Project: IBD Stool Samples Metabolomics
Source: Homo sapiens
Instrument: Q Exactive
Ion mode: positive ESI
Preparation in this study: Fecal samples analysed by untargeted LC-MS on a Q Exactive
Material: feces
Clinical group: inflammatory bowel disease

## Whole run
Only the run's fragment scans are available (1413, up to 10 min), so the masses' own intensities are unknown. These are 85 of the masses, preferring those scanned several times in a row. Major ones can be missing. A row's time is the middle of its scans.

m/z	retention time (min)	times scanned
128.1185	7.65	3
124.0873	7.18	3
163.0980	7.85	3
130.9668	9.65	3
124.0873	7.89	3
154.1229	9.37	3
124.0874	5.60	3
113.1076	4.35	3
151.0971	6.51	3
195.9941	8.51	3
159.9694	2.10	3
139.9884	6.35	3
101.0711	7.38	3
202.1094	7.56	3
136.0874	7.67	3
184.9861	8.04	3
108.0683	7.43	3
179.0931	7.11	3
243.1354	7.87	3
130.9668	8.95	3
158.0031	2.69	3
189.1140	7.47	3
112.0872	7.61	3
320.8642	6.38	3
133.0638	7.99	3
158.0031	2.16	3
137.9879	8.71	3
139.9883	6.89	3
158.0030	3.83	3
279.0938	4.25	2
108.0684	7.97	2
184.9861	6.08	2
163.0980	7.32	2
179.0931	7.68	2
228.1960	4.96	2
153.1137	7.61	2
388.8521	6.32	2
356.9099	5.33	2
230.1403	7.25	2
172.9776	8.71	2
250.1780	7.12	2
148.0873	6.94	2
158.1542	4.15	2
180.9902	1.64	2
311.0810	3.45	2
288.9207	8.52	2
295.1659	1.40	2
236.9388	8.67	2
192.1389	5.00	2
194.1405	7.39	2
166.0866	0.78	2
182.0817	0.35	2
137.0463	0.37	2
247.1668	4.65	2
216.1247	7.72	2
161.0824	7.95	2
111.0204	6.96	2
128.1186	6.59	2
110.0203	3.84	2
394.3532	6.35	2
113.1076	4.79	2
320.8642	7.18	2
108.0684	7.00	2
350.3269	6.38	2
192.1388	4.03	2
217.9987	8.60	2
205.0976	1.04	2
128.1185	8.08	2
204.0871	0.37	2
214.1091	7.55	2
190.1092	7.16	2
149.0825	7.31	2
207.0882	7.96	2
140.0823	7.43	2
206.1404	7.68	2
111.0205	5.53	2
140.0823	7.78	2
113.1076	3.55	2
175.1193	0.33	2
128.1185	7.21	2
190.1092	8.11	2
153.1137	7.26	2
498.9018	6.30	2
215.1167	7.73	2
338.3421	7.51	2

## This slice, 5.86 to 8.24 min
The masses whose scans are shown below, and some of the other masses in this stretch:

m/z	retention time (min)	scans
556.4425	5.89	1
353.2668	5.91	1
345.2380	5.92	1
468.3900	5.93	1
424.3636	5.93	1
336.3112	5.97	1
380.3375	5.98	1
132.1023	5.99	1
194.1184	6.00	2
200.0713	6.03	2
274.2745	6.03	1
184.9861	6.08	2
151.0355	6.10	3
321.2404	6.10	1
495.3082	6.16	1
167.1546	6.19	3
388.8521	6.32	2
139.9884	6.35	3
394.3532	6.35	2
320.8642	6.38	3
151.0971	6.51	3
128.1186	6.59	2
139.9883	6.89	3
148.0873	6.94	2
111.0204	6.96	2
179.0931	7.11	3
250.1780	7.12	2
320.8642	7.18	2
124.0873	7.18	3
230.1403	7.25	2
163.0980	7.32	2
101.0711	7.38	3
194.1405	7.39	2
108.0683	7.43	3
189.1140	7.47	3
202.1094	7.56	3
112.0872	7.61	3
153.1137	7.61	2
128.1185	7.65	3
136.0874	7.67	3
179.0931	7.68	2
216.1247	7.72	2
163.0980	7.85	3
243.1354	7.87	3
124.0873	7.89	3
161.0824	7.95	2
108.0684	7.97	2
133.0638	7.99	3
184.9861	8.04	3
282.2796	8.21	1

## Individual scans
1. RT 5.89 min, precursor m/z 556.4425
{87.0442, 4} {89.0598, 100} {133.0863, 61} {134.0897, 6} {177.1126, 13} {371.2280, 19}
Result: Likely Octaethylene glycol monododecyl ether, CCCCCCCCCCCCOCCOCCOCCOCCOCCOCCOCCOCCO or a close isomer (C28H58O9, [M+NH4]+). Likely class: Organooxygen compounds.
Fragment ions: 371.2280 C16H35O9+; 177.1126 C8H17O4+; 133.0863 C6H13O3+; 89.0598 C4H9O2+; 87.0442 C4H7O2+

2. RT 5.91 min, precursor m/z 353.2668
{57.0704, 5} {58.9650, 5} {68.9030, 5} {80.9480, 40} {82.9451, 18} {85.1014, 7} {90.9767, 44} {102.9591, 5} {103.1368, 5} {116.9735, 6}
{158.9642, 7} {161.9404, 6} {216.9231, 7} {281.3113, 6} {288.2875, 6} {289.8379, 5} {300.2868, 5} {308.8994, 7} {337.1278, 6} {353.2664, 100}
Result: Composition C19H38NaO4+; not identified further. Another ion of the same compound would help confirm this. Some main peaks are unassigned, so the spectrum may be mixed.

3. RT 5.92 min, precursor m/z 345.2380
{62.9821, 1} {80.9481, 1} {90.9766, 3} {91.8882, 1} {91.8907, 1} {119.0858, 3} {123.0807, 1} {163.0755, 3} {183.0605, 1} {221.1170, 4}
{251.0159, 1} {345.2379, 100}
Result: By mass alone: 123.0807 C8H11O+, 119.0858 C9H11+. No formula scored well. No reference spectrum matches.

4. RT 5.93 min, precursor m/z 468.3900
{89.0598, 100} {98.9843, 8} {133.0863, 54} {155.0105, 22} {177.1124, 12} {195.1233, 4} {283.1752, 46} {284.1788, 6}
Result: Ion C24H54NO7+, likely [M+NH4]+ of C24H50O7; structure open. Likely class: Organooxygen compounds.
Ranked candidates for C24H50O7 [M+NH4]+: Hexaethylene glycol monododecyl ether, CCCCCCCCCCCCOCCOCCOCCOCCOCCOCCO, p=0.16; CCCCCCCC(CCCC)OCCOCCOCCOCCOCCOCCO, p=0.06; CCCCCCCCCCC(C)OCCOCCOCCOCCOCCOCCO (in silico), p=0.05; not listed, p=0.73
Fragment ions: 283.1752 C12H27O7+; 195.1233 C8H19O5+

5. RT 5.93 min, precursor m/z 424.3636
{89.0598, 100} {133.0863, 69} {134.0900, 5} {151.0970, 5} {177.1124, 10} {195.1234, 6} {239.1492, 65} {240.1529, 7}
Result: Likely Laureth-5, CCCCCCCCCCCCOCCOCCOCCOCCOCCO or a close isomer (C22H46O6, [M+NH4]+). Likely class: Organooxygen compounds.
Ranked candidates for C22H46O6 [M+NH4]+: Laureth-5, CCCCCCCCCCCCOCCOCCOCCOCCOCCO, p=0.49; CCCCCCCCCCC(C)OCCOCCOCCOCCOCCO, p=0.17; CCCCCCCCCC(CC)OCCOCCOCCOCCOCCO, p=0.09; CCCCCCCC(CCCC)OCCOCCOCCOCCOCCO, p=0.04; not listed, p=0.21
Fragment ions: 239.1492 C10H23O6+; 195.1234 C8H19O5+; 151.0970 C6H15O4+

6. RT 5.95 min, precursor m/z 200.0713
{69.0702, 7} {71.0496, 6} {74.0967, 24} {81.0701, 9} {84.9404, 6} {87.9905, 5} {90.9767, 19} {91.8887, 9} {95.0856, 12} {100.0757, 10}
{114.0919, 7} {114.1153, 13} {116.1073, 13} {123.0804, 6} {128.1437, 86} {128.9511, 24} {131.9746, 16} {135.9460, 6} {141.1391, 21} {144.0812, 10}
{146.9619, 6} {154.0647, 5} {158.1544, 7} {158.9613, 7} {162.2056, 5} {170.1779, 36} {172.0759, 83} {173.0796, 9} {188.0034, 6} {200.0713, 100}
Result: Ion formula probably C12H10NO2+. The call may need more than this one scan. Some main peaks are unassigned, so the spectrum may be mixed.

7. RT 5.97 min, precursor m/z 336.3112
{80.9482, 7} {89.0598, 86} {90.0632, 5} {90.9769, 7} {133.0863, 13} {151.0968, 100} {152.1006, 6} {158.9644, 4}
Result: Likely Triethylene Glycol Monododecyl Ether, CCCCCCCCCCCCOCCOCCOCCO or a close isomer (C18H38O4, [M+NH4]+). Likely class: Organooxygen compounds.
Fragment ions: 151.0968 C6H15O4+

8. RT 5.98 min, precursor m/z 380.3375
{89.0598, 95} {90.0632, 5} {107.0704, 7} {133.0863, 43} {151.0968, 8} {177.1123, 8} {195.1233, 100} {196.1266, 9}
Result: Tentatively 3,6,9,12-Tetraoxatetracosan-1-ol, CCCCCCCCCCCCOCCOCCOCCOCCO or a related isomer (C20H42O5, [M+NH4]+). Likely class: Organooxygen compounds.
Fragment ions: 195.1233 C8H19O5+; 151.0968 C6H15O4+; 107.0704 C4H11O3+

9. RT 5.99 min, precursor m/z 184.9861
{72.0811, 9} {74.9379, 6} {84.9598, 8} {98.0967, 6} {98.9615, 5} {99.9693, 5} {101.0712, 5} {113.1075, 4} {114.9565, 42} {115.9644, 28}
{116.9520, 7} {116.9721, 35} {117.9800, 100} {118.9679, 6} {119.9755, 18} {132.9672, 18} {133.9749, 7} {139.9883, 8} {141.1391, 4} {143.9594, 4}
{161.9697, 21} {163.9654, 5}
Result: Likely inorganic or metal-containing ion. This scan alone may not settle the call.

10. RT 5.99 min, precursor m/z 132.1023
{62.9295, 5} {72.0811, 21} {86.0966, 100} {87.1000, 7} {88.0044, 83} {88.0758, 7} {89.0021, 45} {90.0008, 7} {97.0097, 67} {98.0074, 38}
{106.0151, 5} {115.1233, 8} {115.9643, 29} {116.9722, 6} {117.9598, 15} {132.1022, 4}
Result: Ion C6H14NO2+, likely [M+H]+ of C6H13NO2; structure open. Some main peaks are unassigned, so the spectrum may be mixed.

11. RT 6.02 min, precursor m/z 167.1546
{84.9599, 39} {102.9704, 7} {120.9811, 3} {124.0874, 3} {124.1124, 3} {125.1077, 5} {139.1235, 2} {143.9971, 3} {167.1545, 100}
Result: Ion formula probably C10H19N2+. The call may need more than this one scan.

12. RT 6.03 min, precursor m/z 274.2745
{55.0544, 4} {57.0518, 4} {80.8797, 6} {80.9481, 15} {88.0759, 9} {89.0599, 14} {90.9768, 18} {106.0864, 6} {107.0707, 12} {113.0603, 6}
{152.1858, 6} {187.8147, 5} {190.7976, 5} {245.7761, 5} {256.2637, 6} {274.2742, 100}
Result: Composition C16H36NO2+; not identified further.

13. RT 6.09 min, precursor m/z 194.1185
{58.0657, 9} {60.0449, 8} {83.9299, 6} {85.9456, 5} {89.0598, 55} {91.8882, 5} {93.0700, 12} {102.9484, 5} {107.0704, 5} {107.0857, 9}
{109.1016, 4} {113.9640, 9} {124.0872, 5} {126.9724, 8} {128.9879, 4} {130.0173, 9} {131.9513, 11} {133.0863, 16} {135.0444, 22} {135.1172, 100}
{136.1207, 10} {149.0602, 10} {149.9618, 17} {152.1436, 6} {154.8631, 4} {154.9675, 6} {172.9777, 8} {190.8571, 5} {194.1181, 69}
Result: Ion formula probably C11H16NO2+.
Fragment ions: 194.1181 C11H16NO2+ precursor; 149.0602 C9H9O2+ (loss of C2H7N); 135.1172 C10H15+ (loss of CHNO2); 135.0444 C8H7O2+ (loss of C3H9N); 109.1016 C8H13+ (loss of C3H3NO2); 107.0857 C8H11+ (loss of C3H5NO2); 93.0700 C7H9+; 60.0449 C2H6NO+; 58.0657 C3H8N+

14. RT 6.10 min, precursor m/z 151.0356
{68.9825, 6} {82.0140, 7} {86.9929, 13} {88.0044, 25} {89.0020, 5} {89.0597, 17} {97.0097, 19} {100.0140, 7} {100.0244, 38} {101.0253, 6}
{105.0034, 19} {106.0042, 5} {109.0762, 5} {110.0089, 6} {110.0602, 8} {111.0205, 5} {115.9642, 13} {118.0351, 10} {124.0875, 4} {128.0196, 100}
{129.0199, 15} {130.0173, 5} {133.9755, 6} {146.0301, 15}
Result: Reads as magnesium adduct ion (MgC5H7N2O2+). This scan alone may not settle the call.

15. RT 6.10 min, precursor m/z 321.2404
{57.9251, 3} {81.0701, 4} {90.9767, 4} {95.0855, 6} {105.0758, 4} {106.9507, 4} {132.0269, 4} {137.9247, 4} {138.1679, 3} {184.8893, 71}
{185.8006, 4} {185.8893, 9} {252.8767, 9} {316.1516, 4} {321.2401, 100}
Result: Ion formula probably C18H34NaO3+. Another ion of the same compound would help confirm this.

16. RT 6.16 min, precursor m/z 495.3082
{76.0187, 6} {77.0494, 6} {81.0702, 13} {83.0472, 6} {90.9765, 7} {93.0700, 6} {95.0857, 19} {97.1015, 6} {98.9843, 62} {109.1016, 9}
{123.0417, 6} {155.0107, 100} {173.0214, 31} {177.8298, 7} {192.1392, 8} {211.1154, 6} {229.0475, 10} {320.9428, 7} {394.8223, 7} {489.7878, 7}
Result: Ion C24H48O8P+, likely [M+H]+ of C24H47O8P; structure open. Likely class: Glycerophospholipids.
Fragment ions: 229.0475 C6H14O7P+; 173.0214 C3H10O6P+; 155.0107 C3H8O5P+; 109.1016 C8H13+; 98.9843 H4O4P+; 97.1015 C7H13+; 95.0857 C7H11+; 93.0700 C7H9+; 81.0702 C6H9+

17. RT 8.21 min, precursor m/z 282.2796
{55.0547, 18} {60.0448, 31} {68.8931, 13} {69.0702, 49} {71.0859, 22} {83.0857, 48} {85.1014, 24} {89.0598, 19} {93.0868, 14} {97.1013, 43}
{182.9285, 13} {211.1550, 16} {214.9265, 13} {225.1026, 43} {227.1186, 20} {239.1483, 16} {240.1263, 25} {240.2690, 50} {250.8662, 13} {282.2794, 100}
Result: Composition C18H36NO+; not identified further.
Fragment ions: 282.2794 C18H36NO+ precursor; 240.2690 C16H34N+ (loss of C2H2O); 97.1013 C7H13+; 85.1014 C6H13+; 83.0857 C6H11+; 71.0859 C5H11+; 69.0702 C5H9+; 60.0448 C2H6NO+; 55.0547 C4H7+

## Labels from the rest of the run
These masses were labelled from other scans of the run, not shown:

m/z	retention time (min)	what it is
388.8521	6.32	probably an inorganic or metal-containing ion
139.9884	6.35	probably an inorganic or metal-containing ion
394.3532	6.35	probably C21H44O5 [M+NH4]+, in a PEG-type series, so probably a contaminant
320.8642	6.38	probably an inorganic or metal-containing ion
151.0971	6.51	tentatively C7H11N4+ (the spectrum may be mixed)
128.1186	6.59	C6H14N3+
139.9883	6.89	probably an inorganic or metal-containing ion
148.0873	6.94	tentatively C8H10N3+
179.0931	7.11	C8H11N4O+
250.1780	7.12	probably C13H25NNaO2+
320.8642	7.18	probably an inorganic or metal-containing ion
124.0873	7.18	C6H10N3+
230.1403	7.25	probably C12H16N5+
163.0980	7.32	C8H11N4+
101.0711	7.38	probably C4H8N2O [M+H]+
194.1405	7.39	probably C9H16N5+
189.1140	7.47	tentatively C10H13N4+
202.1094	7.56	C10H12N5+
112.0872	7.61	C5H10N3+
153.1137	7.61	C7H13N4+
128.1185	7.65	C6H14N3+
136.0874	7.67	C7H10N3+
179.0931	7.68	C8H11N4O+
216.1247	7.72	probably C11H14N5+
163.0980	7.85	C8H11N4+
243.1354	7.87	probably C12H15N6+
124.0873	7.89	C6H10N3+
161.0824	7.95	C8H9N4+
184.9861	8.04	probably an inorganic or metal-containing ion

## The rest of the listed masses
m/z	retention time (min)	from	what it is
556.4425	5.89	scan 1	likely Octaethylene glycol monododecyl ether or an isomer, C28H58O9 [M+NH4]+, usually a lab contaminant
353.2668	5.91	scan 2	probably C19H38NaO4+ (the spectrum may be mixed)
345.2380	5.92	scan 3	unknown
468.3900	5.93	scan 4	probably C24H50O7 [M+NH4]+, in a PEG-type series, so probably a contaminant
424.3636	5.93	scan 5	likely Laureth-5 or an isomer, C22H46O6 [M+NH4]+, usually a lab contaminant
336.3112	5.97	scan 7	likely Triethylene Glycol Monododecyl Ether or an isomer, C18H38O4 [M+NH4]+, usually a lab contaminant
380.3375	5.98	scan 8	tentatively 3,6,9,12-Tetraoxatetracosan-1-ol or an isomer, C20H42O5 [M+NH4]+, usually a lab contaminant
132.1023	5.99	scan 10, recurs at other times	probably C6H13NO2 [M+H]+ (the spectrum may be mixed) (perhaps background, or a peak's tail)
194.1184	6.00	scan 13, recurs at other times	tentatively C11H16NO2+ (perhaps background, or a peak's tail)
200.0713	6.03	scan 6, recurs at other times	tentatively C12H10NO2+ (the spectrum may be mixed) (perhaps background, or a peak's tail)
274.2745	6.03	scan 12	probably C16H36NO2+
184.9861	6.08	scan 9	probably an inorganic or metal-containing ion
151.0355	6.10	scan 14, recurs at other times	probably a magnesium adduct ion (perhaps background, or a peak's tail)
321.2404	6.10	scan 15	tentatively C18H34NaO3+
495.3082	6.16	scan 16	probably C24H47O8P [M+H]+
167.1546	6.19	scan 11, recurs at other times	tentatively C10H19N2+ (perhaps background, or a peak's tail)
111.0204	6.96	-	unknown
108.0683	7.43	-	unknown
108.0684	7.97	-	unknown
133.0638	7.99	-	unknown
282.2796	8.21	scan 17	C18H36NO+